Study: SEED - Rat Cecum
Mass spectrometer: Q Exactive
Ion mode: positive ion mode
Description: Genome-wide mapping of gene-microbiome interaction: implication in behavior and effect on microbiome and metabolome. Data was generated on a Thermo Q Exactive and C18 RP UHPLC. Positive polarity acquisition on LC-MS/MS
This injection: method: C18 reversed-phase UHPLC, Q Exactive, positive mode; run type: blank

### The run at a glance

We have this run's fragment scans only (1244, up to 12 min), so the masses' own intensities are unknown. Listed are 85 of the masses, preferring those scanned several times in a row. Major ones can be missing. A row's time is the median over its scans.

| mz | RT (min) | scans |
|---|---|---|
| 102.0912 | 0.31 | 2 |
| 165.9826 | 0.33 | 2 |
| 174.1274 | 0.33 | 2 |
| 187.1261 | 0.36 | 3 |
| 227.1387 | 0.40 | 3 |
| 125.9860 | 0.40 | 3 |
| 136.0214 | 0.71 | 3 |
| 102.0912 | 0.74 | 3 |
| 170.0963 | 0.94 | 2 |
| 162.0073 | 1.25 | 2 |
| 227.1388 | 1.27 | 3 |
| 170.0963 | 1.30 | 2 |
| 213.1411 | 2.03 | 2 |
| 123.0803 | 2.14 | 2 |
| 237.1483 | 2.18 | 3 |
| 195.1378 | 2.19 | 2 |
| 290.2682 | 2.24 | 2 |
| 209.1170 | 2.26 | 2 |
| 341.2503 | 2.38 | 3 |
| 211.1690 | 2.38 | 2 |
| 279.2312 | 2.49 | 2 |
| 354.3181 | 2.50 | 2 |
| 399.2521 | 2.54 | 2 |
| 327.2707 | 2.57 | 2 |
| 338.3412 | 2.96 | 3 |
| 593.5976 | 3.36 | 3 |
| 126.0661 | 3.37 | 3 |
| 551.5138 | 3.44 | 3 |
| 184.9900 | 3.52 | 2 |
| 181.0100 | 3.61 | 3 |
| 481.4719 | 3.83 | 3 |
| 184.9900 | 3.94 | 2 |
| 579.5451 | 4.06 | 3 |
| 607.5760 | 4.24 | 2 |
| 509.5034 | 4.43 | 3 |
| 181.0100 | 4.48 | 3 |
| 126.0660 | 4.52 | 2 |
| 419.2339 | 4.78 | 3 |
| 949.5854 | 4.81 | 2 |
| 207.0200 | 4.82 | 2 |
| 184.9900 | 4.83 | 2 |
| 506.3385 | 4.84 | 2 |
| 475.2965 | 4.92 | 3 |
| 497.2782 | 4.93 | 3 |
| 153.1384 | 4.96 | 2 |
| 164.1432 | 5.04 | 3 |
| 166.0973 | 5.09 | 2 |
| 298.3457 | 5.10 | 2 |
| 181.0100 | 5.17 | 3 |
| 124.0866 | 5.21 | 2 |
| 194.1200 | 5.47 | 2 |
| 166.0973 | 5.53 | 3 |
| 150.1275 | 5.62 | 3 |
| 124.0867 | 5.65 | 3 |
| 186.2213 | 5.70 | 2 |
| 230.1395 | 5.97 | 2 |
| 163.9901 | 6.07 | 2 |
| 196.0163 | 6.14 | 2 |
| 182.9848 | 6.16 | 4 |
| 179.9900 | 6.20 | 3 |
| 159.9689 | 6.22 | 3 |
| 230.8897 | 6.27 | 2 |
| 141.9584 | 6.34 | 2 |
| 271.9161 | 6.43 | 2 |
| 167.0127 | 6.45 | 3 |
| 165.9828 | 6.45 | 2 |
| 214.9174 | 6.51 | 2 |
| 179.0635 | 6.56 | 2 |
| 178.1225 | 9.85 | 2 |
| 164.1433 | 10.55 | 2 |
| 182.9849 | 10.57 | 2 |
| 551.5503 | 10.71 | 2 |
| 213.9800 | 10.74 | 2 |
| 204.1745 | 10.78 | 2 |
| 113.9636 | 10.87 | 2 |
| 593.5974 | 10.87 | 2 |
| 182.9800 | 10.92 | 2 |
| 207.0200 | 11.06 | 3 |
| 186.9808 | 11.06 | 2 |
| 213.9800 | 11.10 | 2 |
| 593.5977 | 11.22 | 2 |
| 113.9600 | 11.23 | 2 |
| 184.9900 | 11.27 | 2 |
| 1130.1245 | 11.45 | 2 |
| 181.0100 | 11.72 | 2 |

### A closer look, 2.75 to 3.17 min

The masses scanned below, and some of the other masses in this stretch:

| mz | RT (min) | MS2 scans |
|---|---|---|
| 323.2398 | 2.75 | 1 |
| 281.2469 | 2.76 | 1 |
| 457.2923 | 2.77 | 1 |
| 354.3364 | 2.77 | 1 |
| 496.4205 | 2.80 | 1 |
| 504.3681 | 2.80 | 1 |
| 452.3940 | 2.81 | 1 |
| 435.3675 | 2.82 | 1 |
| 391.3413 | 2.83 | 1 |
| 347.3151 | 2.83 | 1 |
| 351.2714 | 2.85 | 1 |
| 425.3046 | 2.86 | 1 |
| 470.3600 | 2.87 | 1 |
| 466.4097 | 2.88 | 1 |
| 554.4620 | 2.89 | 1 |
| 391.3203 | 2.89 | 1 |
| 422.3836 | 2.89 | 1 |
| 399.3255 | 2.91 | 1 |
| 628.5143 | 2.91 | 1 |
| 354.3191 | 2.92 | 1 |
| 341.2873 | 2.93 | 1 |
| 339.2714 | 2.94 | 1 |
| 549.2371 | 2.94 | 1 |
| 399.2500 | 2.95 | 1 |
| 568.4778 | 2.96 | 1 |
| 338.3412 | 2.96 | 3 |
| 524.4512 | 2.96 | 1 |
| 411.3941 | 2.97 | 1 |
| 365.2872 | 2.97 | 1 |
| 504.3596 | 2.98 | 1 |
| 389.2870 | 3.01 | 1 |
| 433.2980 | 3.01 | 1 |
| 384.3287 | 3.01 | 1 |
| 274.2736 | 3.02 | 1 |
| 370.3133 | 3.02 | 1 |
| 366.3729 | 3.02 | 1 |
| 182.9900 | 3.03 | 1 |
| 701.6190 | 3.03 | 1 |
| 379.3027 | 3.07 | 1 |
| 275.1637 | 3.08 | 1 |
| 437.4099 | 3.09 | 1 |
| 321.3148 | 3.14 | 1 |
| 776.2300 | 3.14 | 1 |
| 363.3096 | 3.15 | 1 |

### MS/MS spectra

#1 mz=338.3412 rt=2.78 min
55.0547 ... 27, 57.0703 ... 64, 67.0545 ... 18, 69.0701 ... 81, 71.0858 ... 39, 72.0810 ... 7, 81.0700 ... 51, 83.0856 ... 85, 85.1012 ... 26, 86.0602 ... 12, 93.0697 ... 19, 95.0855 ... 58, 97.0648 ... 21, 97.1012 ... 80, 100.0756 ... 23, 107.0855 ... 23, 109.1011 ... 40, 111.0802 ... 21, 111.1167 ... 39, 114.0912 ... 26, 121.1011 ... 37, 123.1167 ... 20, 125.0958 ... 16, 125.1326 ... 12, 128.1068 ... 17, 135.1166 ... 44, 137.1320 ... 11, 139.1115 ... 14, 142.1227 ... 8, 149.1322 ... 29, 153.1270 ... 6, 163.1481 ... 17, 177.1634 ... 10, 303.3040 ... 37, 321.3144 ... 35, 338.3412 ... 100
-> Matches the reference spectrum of FA 22:1 amide: C22H43NO, ion [M+H]+.

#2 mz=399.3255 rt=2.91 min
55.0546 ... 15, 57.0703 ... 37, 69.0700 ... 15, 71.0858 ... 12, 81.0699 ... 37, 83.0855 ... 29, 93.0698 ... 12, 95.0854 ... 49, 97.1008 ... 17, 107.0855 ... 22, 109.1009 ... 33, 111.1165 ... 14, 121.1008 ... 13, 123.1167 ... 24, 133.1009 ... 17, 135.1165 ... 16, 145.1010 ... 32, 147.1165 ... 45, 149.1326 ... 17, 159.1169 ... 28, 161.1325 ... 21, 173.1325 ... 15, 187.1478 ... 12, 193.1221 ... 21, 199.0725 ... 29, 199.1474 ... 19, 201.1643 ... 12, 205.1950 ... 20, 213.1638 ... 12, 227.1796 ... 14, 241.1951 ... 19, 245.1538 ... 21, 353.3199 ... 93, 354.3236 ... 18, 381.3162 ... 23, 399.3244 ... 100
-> Ion formula C27H43O2+; adduct and structure open.

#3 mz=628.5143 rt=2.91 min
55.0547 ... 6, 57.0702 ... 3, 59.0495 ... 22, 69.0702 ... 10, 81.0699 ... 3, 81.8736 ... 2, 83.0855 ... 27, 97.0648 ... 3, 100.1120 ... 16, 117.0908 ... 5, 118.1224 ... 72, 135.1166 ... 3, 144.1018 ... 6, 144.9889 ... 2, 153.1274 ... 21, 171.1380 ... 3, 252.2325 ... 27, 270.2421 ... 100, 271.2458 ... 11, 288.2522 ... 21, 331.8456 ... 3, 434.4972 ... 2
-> Fragments: 270.2421 C16H32NO2+, 118.1224 C6H16NO+. Ion formula C36H70NO7+; adduct and structure open.

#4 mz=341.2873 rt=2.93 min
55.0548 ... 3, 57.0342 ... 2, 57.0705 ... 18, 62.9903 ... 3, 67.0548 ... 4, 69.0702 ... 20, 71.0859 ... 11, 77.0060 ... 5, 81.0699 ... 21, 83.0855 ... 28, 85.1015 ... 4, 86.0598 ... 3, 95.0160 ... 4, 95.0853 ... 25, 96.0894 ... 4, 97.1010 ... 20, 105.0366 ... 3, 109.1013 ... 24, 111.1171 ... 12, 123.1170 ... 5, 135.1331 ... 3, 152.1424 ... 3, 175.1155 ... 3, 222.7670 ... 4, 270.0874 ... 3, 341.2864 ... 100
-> Ranked ion formulas (unconfirmed): C21H41OS+, score 0.33. By mass alone: 109.1013 C8H13+, 97.1010 C7H13+, 95.0853 C7H11+, 83.0855 C6H11+, 81.0699 C6H9+.

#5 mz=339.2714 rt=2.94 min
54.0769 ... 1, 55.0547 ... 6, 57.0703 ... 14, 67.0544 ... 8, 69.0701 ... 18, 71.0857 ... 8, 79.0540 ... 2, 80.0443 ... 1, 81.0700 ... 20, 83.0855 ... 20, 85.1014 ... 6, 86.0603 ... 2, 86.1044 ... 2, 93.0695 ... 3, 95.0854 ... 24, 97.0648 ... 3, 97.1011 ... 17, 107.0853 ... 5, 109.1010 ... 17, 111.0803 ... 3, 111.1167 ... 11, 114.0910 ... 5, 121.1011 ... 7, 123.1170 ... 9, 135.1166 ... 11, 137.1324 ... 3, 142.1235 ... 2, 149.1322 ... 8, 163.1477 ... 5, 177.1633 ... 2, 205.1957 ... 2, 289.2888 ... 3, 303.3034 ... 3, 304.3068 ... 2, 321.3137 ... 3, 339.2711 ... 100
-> By mass alone: 97.1011 C7H13+, 95.0854 C7H11+, 83.0855 C6H11+, 81.0700 C6H9+, 69.0701 C5H9+.

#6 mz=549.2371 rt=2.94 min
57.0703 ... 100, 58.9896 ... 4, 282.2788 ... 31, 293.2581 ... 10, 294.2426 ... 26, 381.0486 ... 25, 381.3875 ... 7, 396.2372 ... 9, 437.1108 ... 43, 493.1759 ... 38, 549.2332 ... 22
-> Mass differences fit C4H8 to 493.1759. By mass alone: 57.0703 C4H9+.

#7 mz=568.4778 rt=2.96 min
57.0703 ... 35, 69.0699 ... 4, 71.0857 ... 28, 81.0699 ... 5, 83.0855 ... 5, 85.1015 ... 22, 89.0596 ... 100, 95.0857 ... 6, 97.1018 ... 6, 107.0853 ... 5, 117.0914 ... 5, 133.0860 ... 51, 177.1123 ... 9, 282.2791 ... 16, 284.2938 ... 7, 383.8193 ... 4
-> Peaks explained: 282.2791 C18H36NO+, 85.1015 C6H13+, 71.0857 C5H11+, 57.0703 C4H9+. Tentatively CCCCCCCCCCCCCCCCOCCOCCOCCOCCOCCOCCOCCO or a related isomer (C30H62O8, [M+NH4]+). Likely class: Organooxygen compounds.

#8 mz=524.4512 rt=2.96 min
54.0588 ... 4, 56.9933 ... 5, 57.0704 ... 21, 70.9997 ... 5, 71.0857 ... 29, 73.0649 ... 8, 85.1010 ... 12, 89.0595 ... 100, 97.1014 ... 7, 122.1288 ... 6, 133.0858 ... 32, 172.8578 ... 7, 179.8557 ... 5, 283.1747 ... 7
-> Tentatively CCCCCCCCCCCCCCCCOCCOCCOCCOCCOCCOCCO or a related isomer (C28H58O7, [M+NH4]+). Likely class: Organooxygen compounds.

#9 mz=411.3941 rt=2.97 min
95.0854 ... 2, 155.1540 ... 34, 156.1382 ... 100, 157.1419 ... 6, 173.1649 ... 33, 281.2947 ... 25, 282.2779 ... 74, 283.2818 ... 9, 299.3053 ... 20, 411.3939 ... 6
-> C25H51N2O2+; most likely C25H50N2O2 as [M+H]+. No structure assigned.
Possible structures for C25H50N2O2 [M+H]+ (probability):
CCCCCCCCCCCCCCCC(=O)NCCNC(=O)CCCCCC (in silico): 13%
none of these: 87%

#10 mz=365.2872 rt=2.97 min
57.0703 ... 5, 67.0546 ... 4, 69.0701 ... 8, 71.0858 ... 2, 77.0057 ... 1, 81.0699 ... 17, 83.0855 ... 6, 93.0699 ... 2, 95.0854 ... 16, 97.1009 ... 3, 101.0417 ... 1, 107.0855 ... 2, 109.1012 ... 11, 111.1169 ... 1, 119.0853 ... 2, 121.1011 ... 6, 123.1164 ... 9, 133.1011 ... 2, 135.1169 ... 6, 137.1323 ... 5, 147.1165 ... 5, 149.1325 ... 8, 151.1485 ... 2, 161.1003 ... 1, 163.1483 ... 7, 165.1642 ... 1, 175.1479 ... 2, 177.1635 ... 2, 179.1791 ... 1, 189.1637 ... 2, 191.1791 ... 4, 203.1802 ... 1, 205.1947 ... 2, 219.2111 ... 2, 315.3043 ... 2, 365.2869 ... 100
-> Ranked ion formulas (unconfirmed): C23H41OS+, score 0.12. By mass alone: 149.1325 C11H17+, 123.1164 C9H15+, 109.1012 C8H13+, 95.0854 C7H11+, 81.0699 C6H9+.

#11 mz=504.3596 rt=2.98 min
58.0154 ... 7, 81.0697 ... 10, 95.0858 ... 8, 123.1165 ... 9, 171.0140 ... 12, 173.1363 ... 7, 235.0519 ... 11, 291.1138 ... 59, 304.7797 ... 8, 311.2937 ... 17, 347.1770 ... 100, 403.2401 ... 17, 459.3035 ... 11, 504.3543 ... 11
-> Assigned product ions: 459.3035 C28H44O3P+, 403.2401 C24H36O3P+, 347.1770 C20H28O3P+, 291.1138 C16H20O3P+, 235.0519 C12H12O3P+, 81.0697 C6H9+. [M+NH4]+ of C30H47O3P; best candidate, uncertain: bis(2,4-ditert-butylphenyl) ethyl phosphite, CCOP(Oc1ccc(C(C)(C)C)cc1C(C)(C)C)Oc1ccc(C(C)(C)C)cc1C(C)(C)C.
Possible structures for C30H47O3P [M+NH4]+ (probability):
bis(2,4-ditert-butylphenyl) ethyl phosphite, CCOP(Oc1ccc(C(C)(C)C)cc1C(C)(C)C)Oc1ccc(C(C)(C)C)cc1C(C)(C)C: 60%
none of these: 40%

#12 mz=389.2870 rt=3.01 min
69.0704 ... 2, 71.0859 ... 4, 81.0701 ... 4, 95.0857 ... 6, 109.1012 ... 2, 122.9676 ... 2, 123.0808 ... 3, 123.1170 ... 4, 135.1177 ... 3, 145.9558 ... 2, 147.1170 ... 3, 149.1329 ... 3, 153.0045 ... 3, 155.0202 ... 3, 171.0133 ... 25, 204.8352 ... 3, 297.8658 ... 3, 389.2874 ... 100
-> By mass alone: 149.1329 C11H17+, 123.1170 C9H15+, 95.0857 C7H11+, 81.0701 C6H9+, 71.0859 C5H11+.

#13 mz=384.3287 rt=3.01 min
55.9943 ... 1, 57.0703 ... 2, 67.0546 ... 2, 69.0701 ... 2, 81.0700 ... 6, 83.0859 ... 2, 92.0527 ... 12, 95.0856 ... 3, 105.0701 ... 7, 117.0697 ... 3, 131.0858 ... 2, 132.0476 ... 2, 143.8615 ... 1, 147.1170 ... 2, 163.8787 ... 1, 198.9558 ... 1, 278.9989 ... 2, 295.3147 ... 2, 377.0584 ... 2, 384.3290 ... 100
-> Ranked ion formulas (unconfirmed): C23H46NOS+, score 0.56. Top candidate: [M+H]+ of C23H45NOS. By mass alone: 117.0697 C9H9+, 105.0701 C8H9+, 95.0856 C7H11+, 81.0700 C6H9+, 67.0546 C5H7+.

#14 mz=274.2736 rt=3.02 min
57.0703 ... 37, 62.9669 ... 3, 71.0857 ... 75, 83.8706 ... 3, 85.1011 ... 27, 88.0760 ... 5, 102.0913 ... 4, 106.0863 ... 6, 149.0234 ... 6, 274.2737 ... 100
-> Ion formula C16H36NO2+; adduct and structure open.

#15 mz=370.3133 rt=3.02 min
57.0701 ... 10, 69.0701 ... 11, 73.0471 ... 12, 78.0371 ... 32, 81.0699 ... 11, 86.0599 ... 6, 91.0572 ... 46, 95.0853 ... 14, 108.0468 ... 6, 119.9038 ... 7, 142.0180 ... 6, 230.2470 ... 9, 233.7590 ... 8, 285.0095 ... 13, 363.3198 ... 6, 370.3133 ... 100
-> Ranked ion formulas (unconfirmed): C22H44NOS+, score 0.55. Top candidate: [M+H]+ of C22H43NOS. By mass alone: 95.0853 C7H11+, 86.0599 C4H8NO+, 81.0699 C6H9+, 69.0701 C5H9+, 57.0701 C4H9+.

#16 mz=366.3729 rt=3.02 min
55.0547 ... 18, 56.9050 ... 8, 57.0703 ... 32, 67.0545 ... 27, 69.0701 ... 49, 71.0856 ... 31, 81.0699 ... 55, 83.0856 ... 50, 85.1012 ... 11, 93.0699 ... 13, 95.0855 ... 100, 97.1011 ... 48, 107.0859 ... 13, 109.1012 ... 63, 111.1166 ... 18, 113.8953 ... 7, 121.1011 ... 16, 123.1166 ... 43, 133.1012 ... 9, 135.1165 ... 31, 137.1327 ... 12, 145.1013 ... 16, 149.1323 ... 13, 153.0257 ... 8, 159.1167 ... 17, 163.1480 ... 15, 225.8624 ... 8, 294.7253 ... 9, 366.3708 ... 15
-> Ion formula C24H48NO+; adduct and structure open. Likely class: Fatty Acyls.

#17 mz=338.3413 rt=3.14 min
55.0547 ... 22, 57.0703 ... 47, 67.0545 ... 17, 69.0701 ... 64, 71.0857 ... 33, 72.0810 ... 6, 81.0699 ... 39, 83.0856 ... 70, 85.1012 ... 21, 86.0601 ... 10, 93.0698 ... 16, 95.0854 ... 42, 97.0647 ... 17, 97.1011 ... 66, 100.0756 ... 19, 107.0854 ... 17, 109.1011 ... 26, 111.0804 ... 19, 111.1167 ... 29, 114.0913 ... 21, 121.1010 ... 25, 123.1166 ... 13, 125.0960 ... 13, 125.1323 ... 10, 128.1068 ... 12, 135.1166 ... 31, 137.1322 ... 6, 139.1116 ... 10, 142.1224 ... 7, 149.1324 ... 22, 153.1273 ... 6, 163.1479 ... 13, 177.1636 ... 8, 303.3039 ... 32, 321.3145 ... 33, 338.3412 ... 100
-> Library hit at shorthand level: FA 22:1 amide | C22H43NO | [M+H]+. Double-bond position and branching are not determined.

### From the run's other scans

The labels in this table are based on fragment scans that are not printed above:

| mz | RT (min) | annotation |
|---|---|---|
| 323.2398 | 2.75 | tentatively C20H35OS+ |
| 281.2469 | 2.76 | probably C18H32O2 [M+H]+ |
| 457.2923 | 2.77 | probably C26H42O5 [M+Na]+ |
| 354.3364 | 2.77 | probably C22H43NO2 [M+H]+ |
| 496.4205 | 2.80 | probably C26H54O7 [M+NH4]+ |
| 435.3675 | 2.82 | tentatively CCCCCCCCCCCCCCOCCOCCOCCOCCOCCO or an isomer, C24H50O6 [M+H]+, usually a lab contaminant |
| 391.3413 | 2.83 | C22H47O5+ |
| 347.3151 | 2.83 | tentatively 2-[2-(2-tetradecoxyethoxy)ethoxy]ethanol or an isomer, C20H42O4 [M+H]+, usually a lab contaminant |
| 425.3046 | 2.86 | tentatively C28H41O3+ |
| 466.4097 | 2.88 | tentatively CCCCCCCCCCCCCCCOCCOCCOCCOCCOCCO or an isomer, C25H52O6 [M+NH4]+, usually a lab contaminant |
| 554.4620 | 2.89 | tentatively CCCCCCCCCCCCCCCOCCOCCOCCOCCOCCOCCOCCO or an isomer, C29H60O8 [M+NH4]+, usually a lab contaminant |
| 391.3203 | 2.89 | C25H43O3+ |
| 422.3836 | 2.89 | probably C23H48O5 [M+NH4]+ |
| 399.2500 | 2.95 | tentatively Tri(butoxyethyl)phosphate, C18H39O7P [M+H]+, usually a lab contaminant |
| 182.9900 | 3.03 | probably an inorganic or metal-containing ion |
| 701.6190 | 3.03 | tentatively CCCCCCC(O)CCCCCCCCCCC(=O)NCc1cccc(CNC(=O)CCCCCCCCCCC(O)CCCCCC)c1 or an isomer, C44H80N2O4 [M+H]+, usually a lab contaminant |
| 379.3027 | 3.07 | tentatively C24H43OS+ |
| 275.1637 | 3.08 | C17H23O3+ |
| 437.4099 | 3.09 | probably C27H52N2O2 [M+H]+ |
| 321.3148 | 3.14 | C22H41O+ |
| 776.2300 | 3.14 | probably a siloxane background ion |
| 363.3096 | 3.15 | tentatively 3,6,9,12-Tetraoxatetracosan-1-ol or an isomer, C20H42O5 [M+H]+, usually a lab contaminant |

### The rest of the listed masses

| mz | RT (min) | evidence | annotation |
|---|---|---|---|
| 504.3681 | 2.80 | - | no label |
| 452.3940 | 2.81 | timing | probably [M+NH4]+ of the molecule that gives 435.3675 (tentatively CCCCCCCCCCCCCCOCCOCCOCCOCCOCCO or an isomer), usually a lab contaminant |
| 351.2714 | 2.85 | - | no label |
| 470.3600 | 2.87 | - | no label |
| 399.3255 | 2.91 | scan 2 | C27H43O2+ |
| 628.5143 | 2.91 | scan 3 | C36H70NO7+ |
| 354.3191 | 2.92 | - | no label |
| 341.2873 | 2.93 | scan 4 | no label |
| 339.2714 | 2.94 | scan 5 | no label |
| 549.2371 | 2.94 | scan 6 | no label |
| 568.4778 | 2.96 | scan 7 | tentatively CCCCCCCCCCCCCCCCOCCOCCOCCOCCOCCOCCOCCO or an isomer, C30H62O8 [M+NH4]+, usually a lab contaminant |
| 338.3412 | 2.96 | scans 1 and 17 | putatively FA 22:1 amide, C22H43NO [M+H]+, usually a lab contaminant |
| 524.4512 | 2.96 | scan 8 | tentatively CCCCCCCCCCCCCCCCOCCOCCOCCOCCOCCOCCO or an isomer, C28H58O7 [M+NH4]+, usually a lab contaminant |
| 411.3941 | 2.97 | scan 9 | probably C25H50N2O2 [M+H]+ |
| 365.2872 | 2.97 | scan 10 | no label |
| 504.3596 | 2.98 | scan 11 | tentatively bis(2,4-ditert-butylphenyl) ethyl phosphite, C30H47O3P [M+NH4]+, usually a lab contaminant |
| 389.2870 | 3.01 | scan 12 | no label |
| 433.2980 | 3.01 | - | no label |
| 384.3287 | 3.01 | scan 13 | no label |
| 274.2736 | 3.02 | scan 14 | C16H36NO2+ |
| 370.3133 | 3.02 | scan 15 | no label |
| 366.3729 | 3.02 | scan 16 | C24H48NO+ |

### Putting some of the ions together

- At 2.82 min, 2 masses probably come from one molecule, tentatively CCCCCCCCCCCCCCOCCOCCOCCOCCOCCO or an isomer (C24H50O6), usually a lab contaminant: 435.3675 [M+H]+ and 452.3940 [M+NH4]+.